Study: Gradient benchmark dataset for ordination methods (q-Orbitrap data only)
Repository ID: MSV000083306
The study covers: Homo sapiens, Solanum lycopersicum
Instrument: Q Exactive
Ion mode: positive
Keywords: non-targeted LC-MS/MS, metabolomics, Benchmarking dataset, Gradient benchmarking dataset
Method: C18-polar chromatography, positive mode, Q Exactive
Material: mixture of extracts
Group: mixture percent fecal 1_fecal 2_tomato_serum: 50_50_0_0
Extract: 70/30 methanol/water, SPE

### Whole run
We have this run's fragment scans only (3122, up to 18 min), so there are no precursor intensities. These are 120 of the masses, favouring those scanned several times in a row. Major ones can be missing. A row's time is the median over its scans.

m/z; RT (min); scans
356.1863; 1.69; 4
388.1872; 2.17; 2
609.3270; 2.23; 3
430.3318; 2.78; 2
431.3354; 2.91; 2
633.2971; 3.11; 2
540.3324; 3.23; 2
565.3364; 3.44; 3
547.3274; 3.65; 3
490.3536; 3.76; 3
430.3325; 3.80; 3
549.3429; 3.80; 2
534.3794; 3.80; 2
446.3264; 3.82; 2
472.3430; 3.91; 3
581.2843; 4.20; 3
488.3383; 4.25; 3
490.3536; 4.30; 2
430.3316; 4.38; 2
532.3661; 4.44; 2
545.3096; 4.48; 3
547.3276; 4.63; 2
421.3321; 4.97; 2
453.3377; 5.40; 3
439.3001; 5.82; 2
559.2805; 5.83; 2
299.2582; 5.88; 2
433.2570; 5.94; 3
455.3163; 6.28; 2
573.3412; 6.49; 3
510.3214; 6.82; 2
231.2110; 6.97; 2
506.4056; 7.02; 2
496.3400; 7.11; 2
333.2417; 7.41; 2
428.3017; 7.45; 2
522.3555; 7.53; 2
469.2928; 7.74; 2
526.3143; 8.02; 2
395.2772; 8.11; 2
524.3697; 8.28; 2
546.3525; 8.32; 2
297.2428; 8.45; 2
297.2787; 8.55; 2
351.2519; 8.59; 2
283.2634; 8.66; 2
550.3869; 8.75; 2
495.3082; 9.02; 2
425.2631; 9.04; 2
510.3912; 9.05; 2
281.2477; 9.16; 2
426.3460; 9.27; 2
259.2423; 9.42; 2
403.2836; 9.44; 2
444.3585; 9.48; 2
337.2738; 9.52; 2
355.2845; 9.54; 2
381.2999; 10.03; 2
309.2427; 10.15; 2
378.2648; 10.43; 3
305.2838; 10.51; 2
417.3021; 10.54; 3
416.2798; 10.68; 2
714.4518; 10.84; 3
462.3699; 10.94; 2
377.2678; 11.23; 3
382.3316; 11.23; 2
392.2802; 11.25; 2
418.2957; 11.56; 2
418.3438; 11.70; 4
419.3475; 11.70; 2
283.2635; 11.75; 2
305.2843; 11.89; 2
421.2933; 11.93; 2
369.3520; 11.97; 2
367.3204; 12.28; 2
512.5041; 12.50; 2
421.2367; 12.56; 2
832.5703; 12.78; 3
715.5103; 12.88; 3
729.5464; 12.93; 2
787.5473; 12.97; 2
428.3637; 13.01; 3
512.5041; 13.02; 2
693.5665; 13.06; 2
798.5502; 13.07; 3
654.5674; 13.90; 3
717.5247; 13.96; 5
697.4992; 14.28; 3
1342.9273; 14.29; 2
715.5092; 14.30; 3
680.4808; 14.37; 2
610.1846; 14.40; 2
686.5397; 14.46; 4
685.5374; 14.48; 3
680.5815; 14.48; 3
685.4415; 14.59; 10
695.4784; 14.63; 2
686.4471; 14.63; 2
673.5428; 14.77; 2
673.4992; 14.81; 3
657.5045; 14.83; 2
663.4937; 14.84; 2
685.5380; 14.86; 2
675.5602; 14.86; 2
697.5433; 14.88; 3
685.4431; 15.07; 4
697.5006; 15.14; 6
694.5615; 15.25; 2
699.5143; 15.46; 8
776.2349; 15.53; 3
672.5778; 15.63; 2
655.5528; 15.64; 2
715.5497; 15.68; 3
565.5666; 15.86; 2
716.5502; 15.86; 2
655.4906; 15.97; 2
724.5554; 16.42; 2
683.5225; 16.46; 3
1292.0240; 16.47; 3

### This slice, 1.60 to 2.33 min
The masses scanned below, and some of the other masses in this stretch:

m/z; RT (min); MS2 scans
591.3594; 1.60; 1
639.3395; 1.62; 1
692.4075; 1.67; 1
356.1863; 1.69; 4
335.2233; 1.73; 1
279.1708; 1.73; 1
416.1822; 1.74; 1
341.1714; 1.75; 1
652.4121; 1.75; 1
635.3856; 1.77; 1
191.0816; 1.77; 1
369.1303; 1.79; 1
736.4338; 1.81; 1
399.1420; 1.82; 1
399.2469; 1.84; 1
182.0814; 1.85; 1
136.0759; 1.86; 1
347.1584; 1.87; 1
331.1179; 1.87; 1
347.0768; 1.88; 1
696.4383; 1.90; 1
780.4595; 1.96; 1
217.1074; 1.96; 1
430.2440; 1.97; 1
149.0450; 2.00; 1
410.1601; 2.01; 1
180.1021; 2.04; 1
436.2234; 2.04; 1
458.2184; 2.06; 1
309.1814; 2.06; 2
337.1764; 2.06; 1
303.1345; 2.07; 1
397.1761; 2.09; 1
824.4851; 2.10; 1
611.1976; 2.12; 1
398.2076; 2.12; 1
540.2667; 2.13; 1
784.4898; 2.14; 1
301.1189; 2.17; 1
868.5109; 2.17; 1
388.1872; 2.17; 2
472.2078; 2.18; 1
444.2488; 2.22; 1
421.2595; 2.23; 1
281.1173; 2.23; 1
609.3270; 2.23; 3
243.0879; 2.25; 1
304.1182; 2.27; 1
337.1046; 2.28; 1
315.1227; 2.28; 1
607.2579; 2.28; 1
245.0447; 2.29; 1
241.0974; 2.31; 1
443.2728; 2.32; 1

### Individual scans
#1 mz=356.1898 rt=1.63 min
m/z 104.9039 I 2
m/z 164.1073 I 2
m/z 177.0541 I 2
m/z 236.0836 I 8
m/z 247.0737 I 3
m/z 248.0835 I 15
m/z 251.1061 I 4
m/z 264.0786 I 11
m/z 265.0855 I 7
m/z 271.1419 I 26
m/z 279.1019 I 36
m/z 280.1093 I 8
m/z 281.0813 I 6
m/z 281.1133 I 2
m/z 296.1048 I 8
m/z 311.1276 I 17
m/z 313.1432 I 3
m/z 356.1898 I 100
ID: Fragments with one fitting formula: 164.1073 C10H14NO+. Formula: undetermined. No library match.

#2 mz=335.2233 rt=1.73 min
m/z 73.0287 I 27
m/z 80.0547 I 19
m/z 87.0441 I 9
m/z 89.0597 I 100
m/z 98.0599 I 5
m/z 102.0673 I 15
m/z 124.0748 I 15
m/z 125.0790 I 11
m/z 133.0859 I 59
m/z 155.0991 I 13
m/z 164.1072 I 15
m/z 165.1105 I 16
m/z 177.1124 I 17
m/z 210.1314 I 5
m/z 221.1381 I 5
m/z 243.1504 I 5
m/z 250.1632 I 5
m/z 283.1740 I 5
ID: Ion C20H31O4+, likely [M+H]+ of C20H30O4; structure open. (p = 0.74).
Fragment ions:
  73.0287 C3H5O2+
  87.0441 C4H7O2+
Chance of each structure for C20H30O4 [M+H]+:
  Prostaglandin J2, CCCCCC(O)C=CC1C(=O)C=CC1CC=CCCCC(=O)O, p=0.27
  none of these, p=0.73

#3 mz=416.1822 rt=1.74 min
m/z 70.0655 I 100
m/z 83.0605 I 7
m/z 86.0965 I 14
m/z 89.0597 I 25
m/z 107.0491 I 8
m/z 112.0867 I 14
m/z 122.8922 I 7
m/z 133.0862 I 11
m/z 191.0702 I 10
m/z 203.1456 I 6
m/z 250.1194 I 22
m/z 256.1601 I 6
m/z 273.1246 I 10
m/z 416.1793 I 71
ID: Tentative formulas, best first: C21H26N3O6+, score 0.86. Top candidate: [M+H]+ of C21H25N3O6. If C21H26N3O6+: fragments: 250.1194 C12H16N3O3+, 191.0702 C11H11O3+, 112.0867 C5H10N3+, 107.0491 C7H7O+, 86.0965 C5H12N+, 83.0605 C4H7N2+, 70.0655 C4H8N+. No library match.

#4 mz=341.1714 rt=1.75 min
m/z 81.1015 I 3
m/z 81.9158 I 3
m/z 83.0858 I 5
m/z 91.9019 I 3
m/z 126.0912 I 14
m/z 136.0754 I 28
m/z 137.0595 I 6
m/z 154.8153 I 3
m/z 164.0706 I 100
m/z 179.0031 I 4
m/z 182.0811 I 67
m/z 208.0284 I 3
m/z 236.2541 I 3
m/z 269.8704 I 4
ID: Tentative formulas, best first: C16H25N2O6+, score 0.69. Top candidate: [M+H]+ of C16H24N2O6. If C16H25N2O6+: assigned product ions: 182.0811 C9H12NO3+, 164.0706 C9H10NO2+, 137.0595 C8H9O2+, 136.0754 C8H10NO+, 126.0912 C7H12NO+, 83.0858 C6H11+. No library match.

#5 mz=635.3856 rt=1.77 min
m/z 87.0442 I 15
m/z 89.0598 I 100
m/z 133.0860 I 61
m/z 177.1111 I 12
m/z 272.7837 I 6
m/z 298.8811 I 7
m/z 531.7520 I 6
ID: [M+H]+ of C28H58O15, probably HO-PEG14-OH, OCCOCCOCCOCCOCCOCCOCCOCCOCCOCCOCCOCCOCCOCCO. (p = 0.82). Class: Organooxygen compounds.
Fragment ions:
  87.0442 C4H7O2+
  89.0598 C4H9O2+
  133.0860 C6H13O3+
Chance of each structure for C28H58O15 [M+H]+:
  HO-PEG14-OH, OCCOCCOCCOCCOCCOCCOCCOCCOCCOCCOCCOCCOCCOCCO, p=0.82
  none of these, p=0.18

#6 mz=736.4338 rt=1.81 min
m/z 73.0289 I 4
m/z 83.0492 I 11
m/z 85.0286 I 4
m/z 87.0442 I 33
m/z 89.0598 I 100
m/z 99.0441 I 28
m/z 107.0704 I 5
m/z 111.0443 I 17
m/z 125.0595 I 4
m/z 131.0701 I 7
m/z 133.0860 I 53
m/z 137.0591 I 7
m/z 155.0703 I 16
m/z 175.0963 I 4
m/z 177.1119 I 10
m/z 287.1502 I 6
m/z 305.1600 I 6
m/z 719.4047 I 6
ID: Ion C32H66NO17+, likely [M+NH4]+ of C32H62O17; structure open. (p = 0.87).
Fragment ions:
  83.0492 C5H7O+
  85.0286 C4H5O2+
  87.0442 C4H7O2+
  89.0598 C4H9O2+
  99.0441 C5H7O2+
  107.0704 C4H11O3+
  111.0443 C6H7O2+
  125.0595 C7H9O2+
  131.0701 C6H11O3+
  133.0860 C6H13O3+
  137.0591 C8H9O2+
  155.0703 C8H11O3+
  175.0963 C8H15O4+
  177.1119 C8H17O4+
  305.1600 C14H25O7+
  719.4047 C32H63O17+
Chance of each structure for C32H62O17 [M+NH4]+:
  OCCOCCOCCOCCOCCOCCOCCOC1COC2C(OCCOCCOCCOCCOCCOCCO)COC12 (in silico), p=0.12
  none of these, p=0.88

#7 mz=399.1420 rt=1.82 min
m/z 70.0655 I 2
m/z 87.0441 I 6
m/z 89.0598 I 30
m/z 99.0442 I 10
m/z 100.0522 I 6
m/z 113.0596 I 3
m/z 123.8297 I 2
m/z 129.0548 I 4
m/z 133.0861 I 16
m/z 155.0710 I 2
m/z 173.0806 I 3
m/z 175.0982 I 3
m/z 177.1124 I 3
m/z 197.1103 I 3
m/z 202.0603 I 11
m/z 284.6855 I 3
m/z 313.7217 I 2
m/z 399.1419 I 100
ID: Fragments with one fitting formula: 133.0861 C6H13O3+, 129.0548 C6H9O3+, 113.0596 C6H9O2+, 99.0442 C5H7O2+, 89.0598 C4H9O2+, 87.0441 C4H7O2+, 70.0655 C4H8N+. Commonly read as 133.0861 (polyethylene glycol unit), 89.0598 (polyethylene glycol unit), though other structures fit. Formula: undetermined. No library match.

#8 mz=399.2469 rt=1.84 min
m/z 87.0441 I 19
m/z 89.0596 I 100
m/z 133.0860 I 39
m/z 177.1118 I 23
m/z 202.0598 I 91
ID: Fragments with one fitting formula: 133.0860 C6H13O3+, 89.0596 C4H9O2+, 87.0441 C4H7O2+. Commonly read as 133.0860 (polyethylene glycol unit), 89.0596 (polyethylene glycol unit), though other structures fit. Formula: undetermined. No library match.

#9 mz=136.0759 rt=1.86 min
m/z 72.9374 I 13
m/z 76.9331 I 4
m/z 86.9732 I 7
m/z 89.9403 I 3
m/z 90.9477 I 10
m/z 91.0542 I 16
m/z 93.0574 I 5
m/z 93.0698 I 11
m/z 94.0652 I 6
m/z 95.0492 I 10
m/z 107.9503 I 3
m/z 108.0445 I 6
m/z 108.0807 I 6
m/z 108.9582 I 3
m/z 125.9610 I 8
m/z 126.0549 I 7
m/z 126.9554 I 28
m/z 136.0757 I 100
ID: The ion is C8H10NO+. This scan alone may not settle the call.

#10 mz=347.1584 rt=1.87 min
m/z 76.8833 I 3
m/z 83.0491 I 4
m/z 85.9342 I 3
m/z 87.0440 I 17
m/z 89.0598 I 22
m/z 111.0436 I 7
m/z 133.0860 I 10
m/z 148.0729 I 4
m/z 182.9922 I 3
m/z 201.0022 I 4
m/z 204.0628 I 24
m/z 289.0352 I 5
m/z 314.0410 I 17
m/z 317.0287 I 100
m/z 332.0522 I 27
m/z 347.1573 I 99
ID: Fragments with one fitting formula: 133.0860 C6H13O3+, 111.0436 C6H7O2+, 89.0598 C4H9O2+, 87.0440 C4H7O2+. Commonly read as 89.0598 (polyethylene glycol unit), though other structures fit. Formula: undetermined. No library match.

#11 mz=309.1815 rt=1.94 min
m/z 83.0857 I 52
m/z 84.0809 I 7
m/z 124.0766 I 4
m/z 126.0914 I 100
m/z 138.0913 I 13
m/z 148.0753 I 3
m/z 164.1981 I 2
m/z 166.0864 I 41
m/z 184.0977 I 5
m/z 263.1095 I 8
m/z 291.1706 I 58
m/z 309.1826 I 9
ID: C16H25N2O4+ fits the precursor's mass; [M+H]+ of C16H24N2O4. Structure not assigned.
Fragment ions:
  83.0857 C6H11+
  84.0809 C5H10N+
  126.0914 C7H12NO+
  138.0913 C8H12NO+
  166.0864 C9H12NO2+
  184.0977 C9H14NO3+
  291.1706 C16H23N2O3+
  309.1826 C16H25N2O4+ (precursor)

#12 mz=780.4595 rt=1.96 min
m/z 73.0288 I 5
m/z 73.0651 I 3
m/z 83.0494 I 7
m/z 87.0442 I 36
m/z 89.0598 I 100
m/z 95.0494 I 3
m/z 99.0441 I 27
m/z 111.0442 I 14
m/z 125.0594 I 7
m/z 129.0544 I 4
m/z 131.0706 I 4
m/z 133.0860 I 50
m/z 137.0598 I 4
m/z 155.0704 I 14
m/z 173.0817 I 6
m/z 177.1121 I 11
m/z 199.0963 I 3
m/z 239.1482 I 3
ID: Fragments with one fitting formula: 155.0704 C8H11O3+, 133.0860 C6H13O3+, 125.0594 C7H9O2+, 111.0442 C6H7O2+, 99.0441 C5H7O2+, 89.0598 C4H9O2+, 87.0442 C4H7O2+, 83.0494 C5H7O+. Commonly read as 133.0860 (polyethylene glycol unit), 89.0598 (polyethylene glycol unit), though other structures fit. Formula: undetermined. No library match.

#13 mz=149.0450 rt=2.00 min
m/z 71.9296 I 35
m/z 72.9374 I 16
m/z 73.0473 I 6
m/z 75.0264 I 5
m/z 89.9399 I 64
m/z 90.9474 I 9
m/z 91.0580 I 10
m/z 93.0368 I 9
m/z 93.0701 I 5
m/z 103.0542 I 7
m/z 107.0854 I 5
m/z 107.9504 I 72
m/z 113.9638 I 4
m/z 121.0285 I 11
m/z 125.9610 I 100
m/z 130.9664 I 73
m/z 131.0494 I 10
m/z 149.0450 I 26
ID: Formula: undetermined. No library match.

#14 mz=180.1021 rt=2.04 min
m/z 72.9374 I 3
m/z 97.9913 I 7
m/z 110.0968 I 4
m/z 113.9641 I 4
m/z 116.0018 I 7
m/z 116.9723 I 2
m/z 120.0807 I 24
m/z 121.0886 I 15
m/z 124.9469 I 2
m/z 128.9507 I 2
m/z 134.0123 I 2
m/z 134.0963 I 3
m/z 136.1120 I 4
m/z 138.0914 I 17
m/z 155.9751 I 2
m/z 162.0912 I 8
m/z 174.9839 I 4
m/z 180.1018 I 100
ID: Ion C10H14NO2+, likely [M+H]+ of C10H13NO2; structure open. (p = 0.76). Class: Pyridines and derivatives. This scan alone may not settle the call.
Fragment ions:
  110.0968 C7H12N+
  120.0807 C8H10N+
  134.0963 C9H12N+
  136.1120 C9H14N+
  138.0914 C8H12NO+
  162.0912 C10H12NO+
  180.1018 C10H14NO2+ (precursor)

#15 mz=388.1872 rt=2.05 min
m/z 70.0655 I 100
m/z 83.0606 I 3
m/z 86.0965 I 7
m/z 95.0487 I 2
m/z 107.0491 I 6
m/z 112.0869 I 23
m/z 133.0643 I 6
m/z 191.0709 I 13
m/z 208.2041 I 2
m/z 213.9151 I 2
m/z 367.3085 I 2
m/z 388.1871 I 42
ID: Tentative composition C20H26N3O5+. This ion alone may not settle the call. (p = 0.64).
Fragment ions:
  70.0655 C4H8N+
  86.0965 C5H12N+
  107.0491 C7H7O+
  112.0869 C5H10N3+
  133.0643 C9H9O+
  191.0709 C11H11O3+
  388.1871 C20H26N3O5+ (precursor)

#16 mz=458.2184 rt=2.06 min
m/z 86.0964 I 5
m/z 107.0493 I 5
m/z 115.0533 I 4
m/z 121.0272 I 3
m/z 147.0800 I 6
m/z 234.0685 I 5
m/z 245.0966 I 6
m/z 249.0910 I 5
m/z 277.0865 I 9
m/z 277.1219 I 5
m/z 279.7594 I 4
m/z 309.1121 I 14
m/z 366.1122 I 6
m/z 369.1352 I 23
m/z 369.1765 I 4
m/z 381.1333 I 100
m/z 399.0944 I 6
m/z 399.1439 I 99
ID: Ion C25H32NO7+, likely [M]+ of C25H32NO7; structure open. (p = 0.73).
Fragment ions:
  86.0964 C5H12N+
  107.0493 C7H7O+
  147.0800 C10H11O+
  245.0966 C18H13O+
  249.0910 C17H13O2+
  277.1219 C19H17O2+
  309.1121 C19H17O4+
  381.1333 C22H21O6+
  399.1439 C22H23O7+
Chance of each structure for C25H32NO7 [M]+:
  COc1cc(C2Oc3c(OC)cc(C=CC(=O)OCC[N+](C)(C)C)cc3C2CO)ccc1O (in silico), p=0.11
  none of these, p=0.89

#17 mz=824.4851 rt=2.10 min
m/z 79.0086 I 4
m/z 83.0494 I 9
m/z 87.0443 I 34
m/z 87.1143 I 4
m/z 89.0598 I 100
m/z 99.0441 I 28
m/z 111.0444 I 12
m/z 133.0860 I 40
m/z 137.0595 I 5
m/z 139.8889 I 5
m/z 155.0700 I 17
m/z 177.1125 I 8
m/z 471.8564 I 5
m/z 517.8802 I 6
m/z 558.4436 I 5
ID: Tentative composition C36H74NO19+. (p = 0.59).
Fragment ions:
  83.0494 C5H7O+
  87.0443 C4H7O2+
  89.0598 C4H9O2+
  99.0441 C5H7O2+
  111.0444 C6H7O2+
  133.0860 C6H13O3+
  137.0595 C8H9O2+
  155.0700 C8H11O3+
  177.1125 C8H17O4+
Chance of each structure for C36H70O19 [M+NH4]+:
  OCCOCCOCCOCCOCCOCCOCCOCCOC1COC2C(OCCOCCOCCOCCOCCOCCOCCO)COC12 (in silico), p=0.09
  OCCOCCOCCOCCOCCOCCOCCOCCOCCOC1COC2C(OCCOCCOCCOCCOCCOCCO)COC12 (in silico), p=0.03
  none of these, p=0.88

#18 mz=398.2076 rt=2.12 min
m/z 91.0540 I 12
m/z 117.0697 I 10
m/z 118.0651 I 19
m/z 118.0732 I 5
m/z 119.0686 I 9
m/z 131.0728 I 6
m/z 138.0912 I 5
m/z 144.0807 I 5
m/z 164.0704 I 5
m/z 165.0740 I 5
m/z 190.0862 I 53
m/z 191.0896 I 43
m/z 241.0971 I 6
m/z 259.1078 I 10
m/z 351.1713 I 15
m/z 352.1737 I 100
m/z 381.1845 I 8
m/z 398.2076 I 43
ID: Tentative composition C22H28N3O4+. (p = 0.58).
Fragment ions:
  91.0540 C7H7+
  117.0697 C9H9+
  118.0651 C8H8N+
  138.0912 C8H12NO+
  144.0807 C10H10N+
  164.0704 C9H10NO2+
  190.0862 C11H12NO2+
  241.0971 C14H13N2O2+
  259.1078 C14H15N2O3+
  351.1713 C21H23N2O3+
  398.2076 C22H28N3O4+ (precursor)

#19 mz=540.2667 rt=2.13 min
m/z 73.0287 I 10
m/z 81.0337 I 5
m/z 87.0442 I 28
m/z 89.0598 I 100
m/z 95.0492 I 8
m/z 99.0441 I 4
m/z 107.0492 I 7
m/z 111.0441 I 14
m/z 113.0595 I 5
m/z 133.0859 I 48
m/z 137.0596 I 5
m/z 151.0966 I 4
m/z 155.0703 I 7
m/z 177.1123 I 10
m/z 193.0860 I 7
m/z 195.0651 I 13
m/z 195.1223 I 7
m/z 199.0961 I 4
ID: Fragments with one fitting formula: 155.0703 C8H11O3+, 133.0859 C6H13O3+, 113.0595 C6H9O2+, 111.0441 C6H7O2+, 107.0492 C7H7O+, 95.0492 C6H7O+, 89.0598 C4H9O2+, 87.0442 C4H7O2+, 81.0337 C5H5O+, 73.0287 C3H5O2+. Commonly read as 133.0859 (polyethylene glycol unit), 89.0598 (polyethylene glycol unit), though other structures fit. Tentative formulas, best first: C23H42NO13+, score 0.45. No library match.

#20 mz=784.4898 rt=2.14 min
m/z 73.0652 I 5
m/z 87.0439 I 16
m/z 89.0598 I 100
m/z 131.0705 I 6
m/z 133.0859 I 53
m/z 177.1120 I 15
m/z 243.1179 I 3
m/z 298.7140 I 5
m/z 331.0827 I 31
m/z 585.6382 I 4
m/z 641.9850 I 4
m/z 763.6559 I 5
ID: [M+NH4]+ of C34H70O18, probably HO-PEG17-OH, OCCOCCOCCOCCOCCOCCOCCOCCOCCOCCOCCOCCOCCOCCOCCOCCOCCO. (p = 0.85). Class: Organooxygen compounds.
Fragment ions:
  73.0652 C4H9O+
  87.0439 C4H7O2+
  89.0598 C4H9O2+
  131.0705 C6H11O3+
  133.0859 C6H13O3+
  177.1120 C8H17O4+
Chance of each structure for C34H70O18 [M+NH4]+:
  HO-PEG17-OH, OCCOCCOCCOCCOCCOCCOCCOCCOCCOCCOCCOCCOCCOCCOCCOCCOCCO, p=0.85
  none of these, p=0.15

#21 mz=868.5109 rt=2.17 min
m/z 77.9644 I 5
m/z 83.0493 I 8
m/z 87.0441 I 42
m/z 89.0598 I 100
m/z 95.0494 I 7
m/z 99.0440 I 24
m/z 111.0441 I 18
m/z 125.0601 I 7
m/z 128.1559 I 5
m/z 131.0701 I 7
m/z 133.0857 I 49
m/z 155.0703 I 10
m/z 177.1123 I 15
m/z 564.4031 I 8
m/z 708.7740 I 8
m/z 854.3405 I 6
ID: Fragments with one fitting formula: 155.0703 C8H11O3+, 133.0857 C6H13O3+, 131.0701 C6H11O3+, 125.0601 C7H9O2+, 111.0441 C6H7O2+, 99.0440 C5H7O2+, 95.0494 C6H7O+, 89.0598 C4H9O2+, 87.0441 C4H7O2+, 83.0493 C5H7O+. Commonly read as 133.0857 (polyethylene glycol unit), 89.0598 (polyethylene glycol unit), though other structures fit. Formula: undetermined. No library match.

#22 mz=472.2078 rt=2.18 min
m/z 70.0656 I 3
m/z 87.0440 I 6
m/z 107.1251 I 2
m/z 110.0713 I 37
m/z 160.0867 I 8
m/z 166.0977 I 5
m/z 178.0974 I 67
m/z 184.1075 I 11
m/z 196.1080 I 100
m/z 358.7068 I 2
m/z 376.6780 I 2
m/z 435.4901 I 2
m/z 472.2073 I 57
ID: Fragments with one fitting formula: 160.0867 C9H10N3+, 110.0713 C5H8N3+, 87.0440 C4H7O2+. Commonly read as 110.0713 (histidine immonium), though other structures fit. Tentative formulas, best first: C24H30N3O7+, score 0.38. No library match.

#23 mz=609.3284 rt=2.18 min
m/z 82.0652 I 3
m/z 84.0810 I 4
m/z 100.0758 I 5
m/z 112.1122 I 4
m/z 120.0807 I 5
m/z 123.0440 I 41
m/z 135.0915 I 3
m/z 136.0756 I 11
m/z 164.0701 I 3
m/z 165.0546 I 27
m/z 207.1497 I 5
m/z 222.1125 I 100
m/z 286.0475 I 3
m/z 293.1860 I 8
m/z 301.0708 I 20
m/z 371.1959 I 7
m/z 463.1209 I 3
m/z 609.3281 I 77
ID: Ion C33H45N4O7+, likely [M+H]+ of C33H44N4O7; structure open. (p = 0.73).
Fragment ions:
  100.0758 C5H10NO+
  120.0807 C8H10N+
  123.0440 C7H7O2+
  136.0756 C8H10NO+
  165.0546 C9H9O3+
  207.1497 C12H19N2O+
  222.1125 C12H16NO3+
  293.1860 C16H25N2O3+
  301.0708 C16H13O6+
  371.1959 C21H27N2O4+
  609.3281 C33H45N4O7+ (precursor)

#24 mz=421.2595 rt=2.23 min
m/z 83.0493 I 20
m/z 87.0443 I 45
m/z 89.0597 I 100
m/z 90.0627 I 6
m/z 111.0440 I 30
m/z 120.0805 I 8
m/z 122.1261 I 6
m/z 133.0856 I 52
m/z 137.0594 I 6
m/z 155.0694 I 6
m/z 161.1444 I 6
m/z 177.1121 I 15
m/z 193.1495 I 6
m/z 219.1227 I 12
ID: Tentative formulas, best first: C24H37O6+, score 0.63. Top candidate: [M+H]+ of C24H36O6. If C24H37O6+: fragments: 219.1227 C10H19O5+, 155.0694 C8H11O3+, 137.0594 C8H9O2+, 111.0440 C6H7O2+, 87.0443 C4H7O2+, 83.0493 C5H7O+. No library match.

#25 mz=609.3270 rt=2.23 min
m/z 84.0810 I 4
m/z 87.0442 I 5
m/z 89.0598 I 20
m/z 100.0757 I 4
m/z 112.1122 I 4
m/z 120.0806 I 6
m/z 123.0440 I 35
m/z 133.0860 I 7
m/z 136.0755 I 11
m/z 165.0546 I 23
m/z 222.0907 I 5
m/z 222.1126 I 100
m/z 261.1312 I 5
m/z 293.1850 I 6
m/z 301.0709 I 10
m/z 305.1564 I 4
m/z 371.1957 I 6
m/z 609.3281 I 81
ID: Ion C33H45N4O7+, likely [M+H]+ of C33H44N4O7; structure open. (p = 0.71).
Fragment ions:
  87.0442 C4H7O2+
  120.0806 C8H10N+
  123.0440 C7H7O2+
  136.0755 C8H10NO+
  165.0546 C9H9O3+
  222.0907 C15H12NO+
  222.1126 C12H16NO3+
  301.0709 C16H13O6+
  371.1957 C21H27N2O4+
  609.3281 C33H45N4O7+ (precursor)

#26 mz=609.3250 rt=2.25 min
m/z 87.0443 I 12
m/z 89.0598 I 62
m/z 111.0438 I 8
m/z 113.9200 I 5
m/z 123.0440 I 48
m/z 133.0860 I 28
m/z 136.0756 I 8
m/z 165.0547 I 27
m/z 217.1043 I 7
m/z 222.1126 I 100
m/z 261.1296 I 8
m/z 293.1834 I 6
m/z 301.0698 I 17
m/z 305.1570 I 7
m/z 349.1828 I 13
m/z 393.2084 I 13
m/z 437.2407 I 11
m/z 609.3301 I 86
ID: Fragments with one fitting formula: 136.0756 C8H10NO+, 133.0860 C6H13O3+, 123.0440 C7H7O2+, 111.0438 C6H7O2+, 89.0598 C4H9O2+, 87.0443 C4H7O2+. Commonly read as 133.0860 (polyethylene glycol unit), 89.0598 (polyethylene glycol unit), though other structures fit. Formula: undetermined. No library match.

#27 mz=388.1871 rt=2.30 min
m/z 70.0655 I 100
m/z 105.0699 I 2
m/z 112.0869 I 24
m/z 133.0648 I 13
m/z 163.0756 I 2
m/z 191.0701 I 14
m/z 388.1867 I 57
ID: Tentative composition C20H26N3O5+. This ion alone may not settle the call. (p = 0.80).
Fragment ions:
  70.0655 C4H8N+
  112.0869 C5H10N3+
  133.0648 C9H9O+
  191.0701 C11H11O3+
  388.1867 C20H26N3O5+ (precursor)

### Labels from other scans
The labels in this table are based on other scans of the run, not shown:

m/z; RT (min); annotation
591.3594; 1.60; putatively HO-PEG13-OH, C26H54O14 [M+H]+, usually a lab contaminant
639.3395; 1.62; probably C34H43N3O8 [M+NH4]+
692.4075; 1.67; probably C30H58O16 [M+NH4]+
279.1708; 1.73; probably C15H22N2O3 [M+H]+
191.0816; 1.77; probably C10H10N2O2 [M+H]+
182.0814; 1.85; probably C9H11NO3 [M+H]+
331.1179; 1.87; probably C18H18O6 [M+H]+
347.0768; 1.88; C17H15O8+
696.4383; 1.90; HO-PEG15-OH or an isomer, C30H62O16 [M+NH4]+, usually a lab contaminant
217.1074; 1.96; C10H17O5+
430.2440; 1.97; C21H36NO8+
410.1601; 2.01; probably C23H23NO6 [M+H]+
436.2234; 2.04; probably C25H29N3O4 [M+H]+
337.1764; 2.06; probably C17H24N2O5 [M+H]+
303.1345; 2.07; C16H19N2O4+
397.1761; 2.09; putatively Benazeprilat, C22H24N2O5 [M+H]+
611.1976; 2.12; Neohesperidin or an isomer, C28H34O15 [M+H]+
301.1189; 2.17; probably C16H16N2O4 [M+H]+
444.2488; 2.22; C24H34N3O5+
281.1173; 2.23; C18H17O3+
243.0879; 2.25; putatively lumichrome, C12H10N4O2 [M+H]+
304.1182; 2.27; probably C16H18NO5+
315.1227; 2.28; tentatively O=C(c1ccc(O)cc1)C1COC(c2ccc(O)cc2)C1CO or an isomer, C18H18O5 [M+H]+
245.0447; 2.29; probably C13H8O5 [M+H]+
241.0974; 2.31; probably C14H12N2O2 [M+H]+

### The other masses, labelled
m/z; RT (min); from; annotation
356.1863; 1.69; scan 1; unassigned
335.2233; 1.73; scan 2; probably C20H30O4 [M+H]+
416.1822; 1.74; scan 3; unassigned
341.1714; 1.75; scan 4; unassigned
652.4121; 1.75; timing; probably [M+NH4]+ of the molecule that gives 635.3856 (likely HO-PEG14-OH), usually a lab contaminant
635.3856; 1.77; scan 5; likely HO-PEG14-OH, C28H58O15 [M+H]+, usually a lab contaminant
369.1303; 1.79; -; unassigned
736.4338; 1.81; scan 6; probably C32H62O17 [M+NH4]+
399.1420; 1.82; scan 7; unassigned
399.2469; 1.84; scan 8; unassigned
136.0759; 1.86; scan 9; probably C8H10NO+
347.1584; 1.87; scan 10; unassigned
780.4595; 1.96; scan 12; unassigned
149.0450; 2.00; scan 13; unassigned
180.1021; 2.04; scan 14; probably C10H13NO2 [M+H]+
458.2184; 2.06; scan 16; probably C25H32NO7 [M]+
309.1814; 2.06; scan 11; probably C16H24N2O4 [M+H]+
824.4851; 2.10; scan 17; tentatively C36H74NO19+
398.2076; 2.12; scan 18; tentatively C22H28N3O4+
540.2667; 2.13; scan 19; unassigned
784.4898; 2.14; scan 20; likely HO-PEG17-OH, C34H70O18 [M+NH4]+, usually a lab contaminant
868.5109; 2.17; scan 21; unassigned
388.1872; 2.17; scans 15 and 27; tentatively C20H26N3O5+
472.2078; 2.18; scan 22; unassigned
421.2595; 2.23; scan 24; unassigned
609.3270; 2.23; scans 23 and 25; probably C33H44N4O7 [M+H]+
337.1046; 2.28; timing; probably [M+Na]+ of the molecule that gives 315.1227 (tentatively O=C(c1ccc(O)cc1)C1COC(c2ccc(O)cc2)C1CO or an isomer)
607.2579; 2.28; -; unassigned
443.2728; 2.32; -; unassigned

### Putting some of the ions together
- At 1.77 min, 2 masses probably come from one molecule, likely HO-PEG14-OH (C28H58O15), usually a lab contaminant: 635.3856 [M+H]+ and 652.4121 [M+NH4]+.
- At 2.28 min, 2 masses probably come from one molecule, tentatively O=C(c1ccc(O)cc1)C1COC(c2ccc(O)cc2)C1CO or an isomer (C18H18O5): 315.1227 [M+H]+ and 337.1046 [M+Na]+.